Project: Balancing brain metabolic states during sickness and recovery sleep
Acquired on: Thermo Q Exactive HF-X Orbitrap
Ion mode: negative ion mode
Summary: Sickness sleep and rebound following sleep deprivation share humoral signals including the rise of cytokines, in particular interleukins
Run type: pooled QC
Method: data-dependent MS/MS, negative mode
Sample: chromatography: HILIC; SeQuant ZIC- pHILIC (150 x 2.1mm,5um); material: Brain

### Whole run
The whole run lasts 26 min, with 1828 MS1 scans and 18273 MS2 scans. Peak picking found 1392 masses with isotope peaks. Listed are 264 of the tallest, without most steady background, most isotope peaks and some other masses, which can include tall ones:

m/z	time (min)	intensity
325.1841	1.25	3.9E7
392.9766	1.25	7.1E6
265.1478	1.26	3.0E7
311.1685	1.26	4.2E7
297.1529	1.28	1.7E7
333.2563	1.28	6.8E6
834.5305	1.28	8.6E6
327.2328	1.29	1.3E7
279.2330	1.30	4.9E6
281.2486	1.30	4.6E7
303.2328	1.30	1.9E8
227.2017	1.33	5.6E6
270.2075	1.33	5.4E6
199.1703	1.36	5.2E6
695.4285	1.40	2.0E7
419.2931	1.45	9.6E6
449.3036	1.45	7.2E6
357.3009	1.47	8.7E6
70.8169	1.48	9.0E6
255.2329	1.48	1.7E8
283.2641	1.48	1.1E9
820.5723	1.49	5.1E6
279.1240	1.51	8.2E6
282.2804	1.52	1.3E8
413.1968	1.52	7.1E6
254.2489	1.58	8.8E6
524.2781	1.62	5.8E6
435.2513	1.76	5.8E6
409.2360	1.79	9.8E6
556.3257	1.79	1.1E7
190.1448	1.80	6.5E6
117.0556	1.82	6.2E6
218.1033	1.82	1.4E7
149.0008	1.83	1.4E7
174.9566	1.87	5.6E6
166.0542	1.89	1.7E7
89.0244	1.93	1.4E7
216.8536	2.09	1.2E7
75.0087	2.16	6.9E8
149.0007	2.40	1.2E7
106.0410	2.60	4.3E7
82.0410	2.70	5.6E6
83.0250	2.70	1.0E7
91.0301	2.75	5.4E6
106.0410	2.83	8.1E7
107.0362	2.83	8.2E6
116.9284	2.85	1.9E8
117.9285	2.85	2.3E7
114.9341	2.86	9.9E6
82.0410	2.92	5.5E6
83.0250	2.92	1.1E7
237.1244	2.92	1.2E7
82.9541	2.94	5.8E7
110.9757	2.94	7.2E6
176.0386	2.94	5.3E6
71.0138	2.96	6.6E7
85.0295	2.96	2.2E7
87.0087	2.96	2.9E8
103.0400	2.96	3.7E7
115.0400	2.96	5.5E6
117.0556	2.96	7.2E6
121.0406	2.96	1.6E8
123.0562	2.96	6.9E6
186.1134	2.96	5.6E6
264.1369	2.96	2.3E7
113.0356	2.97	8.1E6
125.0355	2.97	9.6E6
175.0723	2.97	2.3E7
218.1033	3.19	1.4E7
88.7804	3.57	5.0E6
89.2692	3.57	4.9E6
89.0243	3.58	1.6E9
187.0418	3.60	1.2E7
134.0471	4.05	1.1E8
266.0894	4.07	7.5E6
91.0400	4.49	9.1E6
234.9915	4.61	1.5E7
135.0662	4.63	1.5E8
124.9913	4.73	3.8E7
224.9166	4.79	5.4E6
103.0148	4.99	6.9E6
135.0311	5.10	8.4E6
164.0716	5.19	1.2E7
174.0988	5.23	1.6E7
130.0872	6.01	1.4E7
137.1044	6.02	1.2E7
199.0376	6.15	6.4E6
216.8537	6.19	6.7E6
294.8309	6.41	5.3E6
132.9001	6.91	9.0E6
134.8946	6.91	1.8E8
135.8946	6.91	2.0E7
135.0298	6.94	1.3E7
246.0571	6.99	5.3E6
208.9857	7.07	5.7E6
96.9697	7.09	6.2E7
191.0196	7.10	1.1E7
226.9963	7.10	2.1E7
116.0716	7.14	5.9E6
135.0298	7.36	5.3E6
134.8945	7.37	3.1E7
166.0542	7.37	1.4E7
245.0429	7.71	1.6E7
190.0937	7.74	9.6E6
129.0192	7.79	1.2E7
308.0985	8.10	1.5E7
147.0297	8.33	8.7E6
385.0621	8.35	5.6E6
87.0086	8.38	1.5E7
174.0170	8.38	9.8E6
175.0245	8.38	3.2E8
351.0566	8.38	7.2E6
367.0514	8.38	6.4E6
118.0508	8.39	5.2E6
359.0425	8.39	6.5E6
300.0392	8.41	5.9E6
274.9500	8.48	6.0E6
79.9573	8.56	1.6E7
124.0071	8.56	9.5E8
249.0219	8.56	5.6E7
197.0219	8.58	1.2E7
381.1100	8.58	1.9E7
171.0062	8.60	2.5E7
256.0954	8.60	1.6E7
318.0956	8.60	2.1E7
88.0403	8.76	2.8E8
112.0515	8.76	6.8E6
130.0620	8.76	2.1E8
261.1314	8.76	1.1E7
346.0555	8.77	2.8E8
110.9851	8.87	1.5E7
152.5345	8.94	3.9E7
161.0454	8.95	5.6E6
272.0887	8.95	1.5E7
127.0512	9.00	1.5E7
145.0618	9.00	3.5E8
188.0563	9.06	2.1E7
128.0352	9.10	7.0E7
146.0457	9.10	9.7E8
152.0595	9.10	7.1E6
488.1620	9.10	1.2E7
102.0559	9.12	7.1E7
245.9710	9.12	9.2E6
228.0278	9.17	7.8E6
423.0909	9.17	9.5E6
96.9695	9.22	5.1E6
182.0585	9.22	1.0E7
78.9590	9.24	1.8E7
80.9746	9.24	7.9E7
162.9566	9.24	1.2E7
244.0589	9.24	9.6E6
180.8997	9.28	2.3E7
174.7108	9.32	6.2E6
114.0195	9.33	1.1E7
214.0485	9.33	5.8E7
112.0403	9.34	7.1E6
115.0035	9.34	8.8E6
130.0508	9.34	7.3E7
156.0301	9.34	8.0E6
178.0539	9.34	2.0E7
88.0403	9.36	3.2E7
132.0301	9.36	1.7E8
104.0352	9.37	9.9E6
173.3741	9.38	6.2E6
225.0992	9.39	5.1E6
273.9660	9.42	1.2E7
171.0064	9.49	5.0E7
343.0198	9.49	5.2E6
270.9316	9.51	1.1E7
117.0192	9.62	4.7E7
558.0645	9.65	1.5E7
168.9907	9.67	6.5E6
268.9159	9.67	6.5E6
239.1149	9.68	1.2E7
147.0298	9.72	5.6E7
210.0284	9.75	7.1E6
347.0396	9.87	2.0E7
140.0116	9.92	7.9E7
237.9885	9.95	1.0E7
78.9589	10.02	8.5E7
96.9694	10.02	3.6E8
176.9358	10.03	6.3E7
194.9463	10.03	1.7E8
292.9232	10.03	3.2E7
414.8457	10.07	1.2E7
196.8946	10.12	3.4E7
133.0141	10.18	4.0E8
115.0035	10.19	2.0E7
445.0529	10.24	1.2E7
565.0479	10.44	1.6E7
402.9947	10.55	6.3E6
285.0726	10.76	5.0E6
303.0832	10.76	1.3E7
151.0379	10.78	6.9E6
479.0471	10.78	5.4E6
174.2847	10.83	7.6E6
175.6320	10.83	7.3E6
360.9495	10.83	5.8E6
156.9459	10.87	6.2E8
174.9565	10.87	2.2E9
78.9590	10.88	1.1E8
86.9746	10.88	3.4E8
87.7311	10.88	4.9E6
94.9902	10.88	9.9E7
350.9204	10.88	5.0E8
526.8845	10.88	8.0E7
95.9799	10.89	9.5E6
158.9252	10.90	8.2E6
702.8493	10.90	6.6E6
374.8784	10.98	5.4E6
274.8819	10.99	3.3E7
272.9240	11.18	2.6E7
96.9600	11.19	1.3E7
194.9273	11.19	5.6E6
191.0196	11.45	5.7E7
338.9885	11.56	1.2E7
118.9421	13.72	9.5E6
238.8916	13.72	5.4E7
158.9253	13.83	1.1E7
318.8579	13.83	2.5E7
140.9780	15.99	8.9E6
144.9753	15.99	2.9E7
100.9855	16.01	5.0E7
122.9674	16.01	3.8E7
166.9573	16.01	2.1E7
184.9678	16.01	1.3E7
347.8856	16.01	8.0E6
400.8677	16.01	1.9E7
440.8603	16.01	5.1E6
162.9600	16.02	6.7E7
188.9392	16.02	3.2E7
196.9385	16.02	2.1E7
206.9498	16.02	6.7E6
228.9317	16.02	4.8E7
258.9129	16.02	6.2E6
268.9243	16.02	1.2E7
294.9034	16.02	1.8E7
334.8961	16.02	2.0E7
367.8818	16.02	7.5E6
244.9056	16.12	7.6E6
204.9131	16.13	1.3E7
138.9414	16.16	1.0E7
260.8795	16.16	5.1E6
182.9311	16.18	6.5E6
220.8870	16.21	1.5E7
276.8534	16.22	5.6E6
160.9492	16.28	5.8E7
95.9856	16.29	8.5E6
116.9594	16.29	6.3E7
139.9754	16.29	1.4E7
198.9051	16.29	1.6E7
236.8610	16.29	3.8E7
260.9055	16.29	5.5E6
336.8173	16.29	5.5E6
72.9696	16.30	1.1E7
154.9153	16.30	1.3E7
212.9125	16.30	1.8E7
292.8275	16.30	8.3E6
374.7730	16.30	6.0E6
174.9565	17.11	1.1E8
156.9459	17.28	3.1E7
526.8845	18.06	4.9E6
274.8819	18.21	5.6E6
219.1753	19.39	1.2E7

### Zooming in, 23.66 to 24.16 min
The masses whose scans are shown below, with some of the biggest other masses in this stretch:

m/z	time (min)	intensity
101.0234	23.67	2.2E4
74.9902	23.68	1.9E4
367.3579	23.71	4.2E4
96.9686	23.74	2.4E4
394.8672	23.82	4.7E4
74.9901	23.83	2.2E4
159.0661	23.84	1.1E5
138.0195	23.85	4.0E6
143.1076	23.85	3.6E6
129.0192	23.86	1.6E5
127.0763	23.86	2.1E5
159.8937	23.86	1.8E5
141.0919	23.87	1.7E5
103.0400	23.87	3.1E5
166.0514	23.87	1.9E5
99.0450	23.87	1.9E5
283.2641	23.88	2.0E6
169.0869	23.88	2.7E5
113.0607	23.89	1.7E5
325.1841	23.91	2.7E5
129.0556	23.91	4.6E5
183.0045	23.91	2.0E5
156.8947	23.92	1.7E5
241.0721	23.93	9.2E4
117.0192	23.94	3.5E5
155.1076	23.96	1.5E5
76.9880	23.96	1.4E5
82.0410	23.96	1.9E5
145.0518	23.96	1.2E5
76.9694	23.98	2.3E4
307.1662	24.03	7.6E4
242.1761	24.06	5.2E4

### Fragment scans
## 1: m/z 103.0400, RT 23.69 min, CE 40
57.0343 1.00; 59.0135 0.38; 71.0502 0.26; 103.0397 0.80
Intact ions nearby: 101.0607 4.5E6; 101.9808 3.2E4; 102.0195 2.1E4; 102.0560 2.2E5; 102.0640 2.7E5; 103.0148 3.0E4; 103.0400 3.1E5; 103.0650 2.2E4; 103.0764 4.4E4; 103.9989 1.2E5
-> Ion formula C4H7O3-; adduct and structure open.
Annotated peaks:
  m/z 57.0343 C3H5O- loss of CH2O2
  m/z 59.0135 C2H3O2- loss of C2H4O
  m/z 103.0397 C4H7O3- (precursor)

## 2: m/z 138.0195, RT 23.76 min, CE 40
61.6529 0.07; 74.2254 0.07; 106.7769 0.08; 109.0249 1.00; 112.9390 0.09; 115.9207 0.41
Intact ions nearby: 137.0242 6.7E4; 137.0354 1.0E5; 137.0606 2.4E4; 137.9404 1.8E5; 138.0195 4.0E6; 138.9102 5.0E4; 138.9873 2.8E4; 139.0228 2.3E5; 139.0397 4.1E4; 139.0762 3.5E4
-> Likely formula C6H5NO3 ([M-H]-, ion C6H4NO3-). Some main peaks are unassigned, so the spectrum may be mixed.

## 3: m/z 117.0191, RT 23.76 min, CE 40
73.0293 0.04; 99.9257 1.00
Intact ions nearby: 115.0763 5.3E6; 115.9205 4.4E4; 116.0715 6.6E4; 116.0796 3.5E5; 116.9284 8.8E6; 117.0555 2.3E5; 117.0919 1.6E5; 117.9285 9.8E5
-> Ion formula C4H5O4-; adduct and structure open. The spectrum may be mixed.

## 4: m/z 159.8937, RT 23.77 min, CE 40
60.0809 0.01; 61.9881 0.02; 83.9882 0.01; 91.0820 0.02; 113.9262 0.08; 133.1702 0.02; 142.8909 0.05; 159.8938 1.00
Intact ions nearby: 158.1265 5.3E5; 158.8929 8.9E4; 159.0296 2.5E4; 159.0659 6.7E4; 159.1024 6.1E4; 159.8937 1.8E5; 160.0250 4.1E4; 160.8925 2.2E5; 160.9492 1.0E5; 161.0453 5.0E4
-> Reads as inorganic or metal-containing ion.

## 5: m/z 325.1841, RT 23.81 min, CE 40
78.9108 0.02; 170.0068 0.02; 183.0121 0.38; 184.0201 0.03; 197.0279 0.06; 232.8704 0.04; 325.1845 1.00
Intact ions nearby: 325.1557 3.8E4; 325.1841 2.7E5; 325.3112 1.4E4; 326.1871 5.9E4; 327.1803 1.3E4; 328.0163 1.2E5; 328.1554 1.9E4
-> [M-H]- of C18H30O3S; a weak lead is 4-dodecan-6-ylbenzenesulfonic acid, CCCCCCC(CCCCC)c1ccc(S(=O)(=O)O)cc1 or something close to it. Class: Benzene and substituted derivatives.
Annotated peaks:
  m/z 183.0121 C8H7O3S-
  m/z 197.0279 C9H9O3S-
  m/z 325.1845 C18H29O3S- (precursor)

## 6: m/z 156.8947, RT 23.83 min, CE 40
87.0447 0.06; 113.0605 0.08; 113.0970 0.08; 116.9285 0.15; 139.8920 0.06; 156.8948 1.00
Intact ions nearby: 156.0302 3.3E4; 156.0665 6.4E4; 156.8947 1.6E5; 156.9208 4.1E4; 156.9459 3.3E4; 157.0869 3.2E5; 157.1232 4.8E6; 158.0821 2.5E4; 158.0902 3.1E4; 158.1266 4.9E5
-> Reads as inorganic or metal-containing ion. This scan alone may not settle the call. The spectrum may be mixed.

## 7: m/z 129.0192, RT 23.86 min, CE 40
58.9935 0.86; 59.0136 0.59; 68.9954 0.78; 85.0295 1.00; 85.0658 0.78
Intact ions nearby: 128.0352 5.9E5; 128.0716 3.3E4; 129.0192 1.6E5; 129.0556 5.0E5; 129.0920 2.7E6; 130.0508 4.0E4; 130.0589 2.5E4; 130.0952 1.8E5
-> Ion formula C5H5O4-; adduct and structure open. The spectrum may be mixed.

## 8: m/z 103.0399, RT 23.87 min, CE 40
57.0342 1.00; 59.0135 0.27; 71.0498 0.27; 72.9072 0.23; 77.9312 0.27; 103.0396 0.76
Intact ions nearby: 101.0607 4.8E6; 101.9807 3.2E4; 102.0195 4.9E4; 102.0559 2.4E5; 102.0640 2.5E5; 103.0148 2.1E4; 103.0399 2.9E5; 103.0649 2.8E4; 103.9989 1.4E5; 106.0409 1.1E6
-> Ion formula C4H7O3-; adduct and structure open.
Annotated peaks:
  m/z 57.0342 C3H5O- loss of CH2O2
  m/z 59.0135 C2H3O2- loss of C2H4O
  m/z 103.0396 C4H7O3- (precursor)

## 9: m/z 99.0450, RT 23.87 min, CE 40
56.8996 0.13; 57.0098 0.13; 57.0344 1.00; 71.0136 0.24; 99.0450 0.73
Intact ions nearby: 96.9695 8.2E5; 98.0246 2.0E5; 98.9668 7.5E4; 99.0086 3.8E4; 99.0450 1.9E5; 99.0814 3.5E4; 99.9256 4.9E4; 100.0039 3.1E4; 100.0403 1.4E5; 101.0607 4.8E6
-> Likely formula C5H8O2 ([M-H]-, ion C5H7O2-).
Candidates for C5H8O2 [M-H]-, with the chance of each:
  Acetylacetone, CC(=O)CC(C)=O, p=32%
  Gamma-Valerolactone, CC1CCC(=O)O1, p=5%
  other, p=63%
Annotated peaks:
  m/z 57.0344 C3H5O- loss of C2H2O
  m/z 71.0136 C3H3O2- loss of C2H4
  m/z 99.0450 C5H7O2- (precursor)

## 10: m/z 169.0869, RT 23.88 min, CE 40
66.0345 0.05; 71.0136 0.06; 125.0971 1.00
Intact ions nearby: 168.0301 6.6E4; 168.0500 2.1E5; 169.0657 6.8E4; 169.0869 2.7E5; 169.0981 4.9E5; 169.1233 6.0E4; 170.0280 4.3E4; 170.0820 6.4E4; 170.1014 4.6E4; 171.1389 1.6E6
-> Likely formula C9H14O3 ([M-H]-, ion C9H13O3-).
Candidates for C9H14O3 [M-H]-, with the chance of each:
  CC(=O)C1CC(C(=O)O)C1(C)C, p=7%
  2,2-dimethyl-4-oxocyclohexane-1-carboxylic acid, CC1(C)CC(=O)CCC1C(=O)O, p=7%
  3,3-dimethyl-4-oxocyclohexane-1-carboxylic acid, CC1(C)CC(C(=O)O)CCC1=O, p=5%
  2,2-dimethyl-5-oxocyclohexane-1-carboxylic acid, CC1(C)CCC(=O)CC1C(=O)O, p=4%
  1-methyl-2-oxabicyclo[2.2.2]octane-3-carboxylic acid, CC12CCC(CC1)C(C(=O)O)O2, p=3%
  other, p=74%
Annotated peaks:
  m/z 71.0136 C3H3O2- loss of C6H10O
  m/z 125.0971 C8H13O- loss of CO2

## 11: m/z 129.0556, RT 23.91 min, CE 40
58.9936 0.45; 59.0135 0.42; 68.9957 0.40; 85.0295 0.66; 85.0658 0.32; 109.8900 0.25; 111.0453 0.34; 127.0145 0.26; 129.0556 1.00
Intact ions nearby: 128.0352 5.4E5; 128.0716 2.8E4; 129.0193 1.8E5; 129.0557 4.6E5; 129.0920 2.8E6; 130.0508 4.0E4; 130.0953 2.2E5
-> Ion formula probably C6H9O3-. The spectrum may be mixed.
Annotated peaks:
  m/z 59.0135 C2H3O2- loss of C4H6O
  m/z 85.0295 C4H5O2- loss of C2H4O
  m/z 85.0658 C5H9O- loss of CO2
  m/z 111.0453 C6H7O2- loss of H2O
  m/z 129.0556 C6H9O3- (precursor)

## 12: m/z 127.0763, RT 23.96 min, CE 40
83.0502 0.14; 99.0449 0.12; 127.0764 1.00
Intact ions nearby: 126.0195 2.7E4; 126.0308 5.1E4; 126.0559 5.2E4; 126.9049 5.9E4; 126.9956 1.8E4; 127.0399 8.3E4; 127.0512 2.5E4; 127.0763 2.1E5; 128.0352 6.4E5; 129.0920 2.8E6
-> Likely formula C7H12O2 ([M-H]-, ion C7H11O2-).
Candidates for C7H12O2 [M-H]-, with the chance of each:
  2-heptenoic acid, CCCCC=CC(=O)O, p=4%
  Cyclohexanecarboxylic acid, O=C(O)C1CCCCC1, p=4%
  3-Methyl-2-hexenoic acid, CCCC(C)=CC(=O)O, p=4%
  2-(2-methylcyclobutyl)acetic acid, CC1CCC1CC(=O)O, p=3%
  other, p=85%
Annotated peaks:
  m/z 83.0502 C5H7O- loss of C2H4O
  m/z 99.0449 C5H7O2- loss of C2H4
  m/z 127.0764 C7H11O2- (precursor)

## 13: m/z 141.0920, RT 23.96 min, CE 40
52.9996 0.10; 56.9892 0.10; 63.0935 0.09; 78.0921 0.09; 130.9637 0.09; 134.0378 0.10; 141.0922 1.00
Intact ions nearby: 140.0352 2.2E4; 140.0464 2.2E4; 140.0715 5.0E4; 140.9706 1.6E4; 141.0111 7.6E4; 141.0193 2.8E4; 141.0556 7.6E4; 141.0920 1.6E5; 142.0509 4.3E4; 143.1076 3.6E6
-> Likely formula C8H14O2 ([M-H]-, ion C8H13O2-). The spectrum may be mixed.

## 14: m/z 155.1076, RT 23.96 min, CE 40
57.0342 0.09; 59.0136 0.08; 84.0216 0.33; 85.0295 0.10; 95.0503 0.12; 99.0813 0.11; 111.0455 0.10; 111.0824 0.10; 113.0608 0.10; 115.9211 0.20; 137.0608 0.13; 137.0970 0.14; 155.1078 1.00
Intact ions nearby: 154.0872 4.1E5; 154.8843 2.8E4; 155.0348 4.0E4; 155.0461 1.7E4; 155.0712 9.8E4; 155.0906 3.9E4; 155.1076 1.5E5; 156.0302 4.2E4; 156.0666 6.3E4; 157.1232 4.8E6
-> Likely formula C9H16O2 ([M-H]-, ion C9H15O2-).
Candidates for C9H16O2 [M-H]-, with the chance of each:
  4-Hydroxynonenal, CCCCCC(O)C=CC=O, p=34%
  other, p=66%
Annotated peaks:
  m/z 57.0342 C3H5O- loss of C6H10O
  m/z 59.0136 C2H3O2- loss of C7H12
  m/z 85.0295 C4H5O2- loss of C5H10
  m/z 95.0503 C6H7O- loss of C3H8O
  m/z 99.0813 C6H11O- loss of C3H4O
  m/z 111.0455 C6H7O2- loss of C3H8
  m/z 111.0824 C7H11O- loss of C2H4O
  m/z 113.0608 C6H9O2- loss of C3H6
  m/z 137.0970 C9H13O- loss of H2O
  m/z 155.1078 C9H15O2- (precursor)

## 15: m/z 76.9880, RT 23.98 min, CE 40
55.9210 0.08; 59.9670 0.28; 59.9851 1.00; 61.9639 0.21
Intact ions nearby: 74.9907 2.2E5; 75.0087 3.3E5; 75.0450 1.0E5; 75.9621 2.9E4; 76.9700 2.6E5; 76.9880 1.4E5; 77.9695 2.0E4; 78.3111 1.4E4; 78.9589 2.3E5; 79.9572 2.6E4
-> Ion formula probably C2H3OS-. The selected precursor is its M+2 isotope peak. The spectrum may be mixed.

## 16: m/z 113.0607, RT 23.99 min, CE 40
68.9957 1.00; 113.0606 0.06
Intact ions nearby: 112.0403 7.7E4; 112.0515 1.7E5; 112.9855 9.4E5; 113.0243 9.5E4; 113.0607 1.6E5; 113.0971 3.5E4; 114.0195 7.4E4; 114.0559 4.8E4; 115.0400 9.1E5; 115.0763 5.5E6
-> Likely formula C6H10O2 ([M-H]-, ion C6H9O2-). Some main peaks are unassigned, so the spectrum may be mixed. The spectrum may be mixed.

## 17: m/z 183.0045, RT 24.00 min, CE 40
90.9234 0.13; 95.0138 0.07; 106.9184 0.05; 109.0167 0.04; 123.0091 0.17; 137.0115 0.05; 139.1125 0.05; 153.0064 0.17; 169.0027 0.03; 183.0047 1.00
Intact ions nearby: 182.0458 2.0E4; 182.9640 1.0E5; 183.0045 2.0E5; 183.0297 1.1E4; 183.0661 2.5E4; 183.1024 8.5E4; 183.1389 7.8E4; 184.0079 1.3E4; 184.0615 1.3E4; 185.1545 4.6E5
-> Likely formula C6H4N2O5 ([M-H]-, ion C6H3N2O5-). The spectrum may be mixed.

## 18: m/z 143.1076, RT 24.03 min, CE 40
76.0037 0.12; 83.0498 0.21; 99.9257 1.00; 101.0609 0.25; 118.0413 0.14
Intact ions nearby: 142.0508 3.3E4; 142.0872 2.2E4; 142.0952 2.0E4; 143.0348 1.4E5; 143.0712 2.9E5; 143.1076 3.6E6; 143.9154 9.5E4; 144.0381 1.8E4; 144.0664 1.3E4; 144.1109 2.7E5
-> Likely formula C8H16O2 ([M-H]-, ion C8H15O2-). Some main peaks are unassigned, so the spectrum may be mixed.

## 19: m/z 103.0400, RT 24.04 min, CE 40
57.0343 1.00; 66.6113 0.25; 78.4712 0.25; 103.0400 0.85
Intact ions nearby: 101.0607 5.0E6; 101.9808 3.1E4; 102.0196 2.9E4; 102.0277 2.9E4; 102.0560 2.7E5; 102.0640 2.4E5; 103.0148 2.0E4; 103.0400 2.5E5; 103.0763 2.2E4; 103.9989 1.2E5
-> Ion formula C4H7O3-; adduct and structure open. This scan alone may not settle the call.
Annotated peaks:
  m/z 57.0343 C3H5O- loss of CH2O2
  m/z 103.0400 C4H7O3- (precursor)

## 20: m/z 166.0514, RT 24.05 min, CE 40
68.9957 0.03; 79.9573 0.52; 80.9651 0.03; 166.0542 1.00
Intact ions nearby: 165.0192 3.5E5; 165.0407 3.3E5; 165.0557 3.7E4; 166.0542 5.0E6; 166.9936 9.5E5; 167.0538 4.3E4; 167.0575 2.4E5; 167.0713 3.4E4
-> Likely formula C5H13NO3S ([M-H]-, ion C5H12NO3S-). Class: Organic sulfonic acids and derivatives.
Candidates for C5H13NO3S [M-H]-, with the chance of each:
  5-aminopentane-1-sulfonic acid, NCCCCCS(=O)(=O)O, p=5%
  2-(propylamino)ethanesulfonic acid, CCCNCCS(=O)(=O)O, p=5%
  2-methyl-1-(methylamino)propane-1-sulfonic acid, CNC(C(C)C)S(=O)(=O)O, p=4%
  3-amino-2-methylbutane-2-sulfonic acid, CC(N)C(C)(C)S(=O)(=O)O, p=4%
  other, p=82%
Annotated peaks:
  m/z 80.9651 HO3S- loss of C5H11N
  m/z 166.0542 C5H12NO3S- (precursor)

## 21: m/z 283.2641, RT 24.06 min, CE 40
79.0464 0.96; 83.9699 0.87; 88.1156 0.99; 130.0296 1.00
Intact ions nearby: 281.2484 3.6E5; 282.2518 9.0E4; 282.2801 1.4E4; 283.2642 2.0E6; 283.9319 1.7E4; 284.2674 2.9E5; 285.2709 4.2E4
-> Ion formula C18H35O2-; adduct and structure open. Some main peaks are unassigned, so the spectrum may be mixed.

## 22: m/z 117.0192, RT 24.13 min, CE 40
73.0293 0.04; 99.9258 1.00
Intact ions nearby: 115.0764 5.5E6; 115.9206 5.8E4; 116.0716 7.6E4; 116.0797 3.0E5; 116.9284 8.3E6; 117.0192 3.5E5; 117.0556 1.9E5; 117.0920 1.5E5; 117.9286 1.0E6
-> Ion formula C4H5O4-; adduct and structure open. The spectrum may be mixed.

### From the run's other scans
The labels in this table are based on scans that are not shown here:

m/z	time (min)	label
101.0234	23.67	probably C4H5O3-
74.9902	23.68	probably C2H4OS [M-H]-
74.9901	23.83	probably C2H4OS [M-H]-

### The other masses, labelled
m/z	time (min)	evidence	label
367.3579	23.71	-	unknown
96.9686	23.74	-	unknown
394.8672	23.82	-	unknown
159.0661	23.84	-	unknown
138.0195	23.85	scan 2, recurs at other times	probably C6H5NO3 [M-H]- (the spectrum may be mixed) (perhaps background, or a peak's tail)
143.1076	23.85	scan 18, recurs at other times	probably C8H16O2 [M-H]- (the spectrum may be mixed) (perhaps background, or a peak's tail)
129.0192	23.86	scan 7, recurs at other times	probably C5H5O4- (the spectrum may be mixed) (perhaps background, or a peak's tail)
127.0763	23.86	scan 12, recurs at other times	probably C7H12O2 [M-H]- (perhaps background, or a peak's tail)
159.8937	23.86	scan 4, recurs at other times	probably an inorganic or metal-containing ion (perhaps background, or a peak's tail)
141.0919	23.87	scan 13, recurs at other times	probably C8H14O2 [M-H]- (the spectrum may be mixed) (perhaps background, or a peak's tail)
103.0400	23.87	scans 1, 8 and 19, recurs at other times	C4H7O3- (perhaps background, or a peak's tail)
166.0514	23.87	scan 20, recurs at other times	probably C5H13NO3S [M-H]- (perhaps background, or a peak's tail)
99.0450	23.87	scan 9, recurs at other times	probably C5H8O2 [M-H]- (perhaps background, or a peak's tail)
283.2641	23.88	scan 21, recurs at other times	probably C18H35O2- (the spectrum may be mixed) (perhaps background, or a peak's tail)
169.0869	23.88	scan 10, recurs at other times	probably C9H14O3 [M-H]- (perhaps background, or a peak's tail)
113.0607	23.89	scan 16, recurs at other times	probably C6H10O2 [M-H]- (the spectrum may be mixed) (perhaps background, or a peak's tail)
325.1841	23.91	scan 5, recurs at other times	tentatively 4-dodecan-6-ylbenzenesulfonic acid or an isomer, C18H30O3S [M-H]-, usually a lab contaminant (perhaps background, or a peak's tail)
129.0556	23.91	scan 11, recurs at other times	tentatively C6H9O3- (the spectrum may be mixed) (perhaps background, or a peak's tail)
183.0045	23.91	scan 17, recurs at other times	probably C6H4N2O5 [M-H]- (the spectrum may be mixed) (perhaps background, or a peak's tail)
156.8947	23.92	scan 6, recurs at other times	probably an inorganic or metal-containing ion (perhaps background, or a peak's tail)
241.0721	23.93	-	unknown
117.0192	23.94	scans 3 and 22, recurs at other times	probably C4H5O4- (the spectrum may be mixed) (perhaps background, or a peak's tail)
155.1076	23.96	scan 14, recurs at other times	probably C9H16O2 [M-H]- (perhaps background, or a peak's tail)
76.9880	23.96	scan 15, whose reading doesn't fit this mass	unknown
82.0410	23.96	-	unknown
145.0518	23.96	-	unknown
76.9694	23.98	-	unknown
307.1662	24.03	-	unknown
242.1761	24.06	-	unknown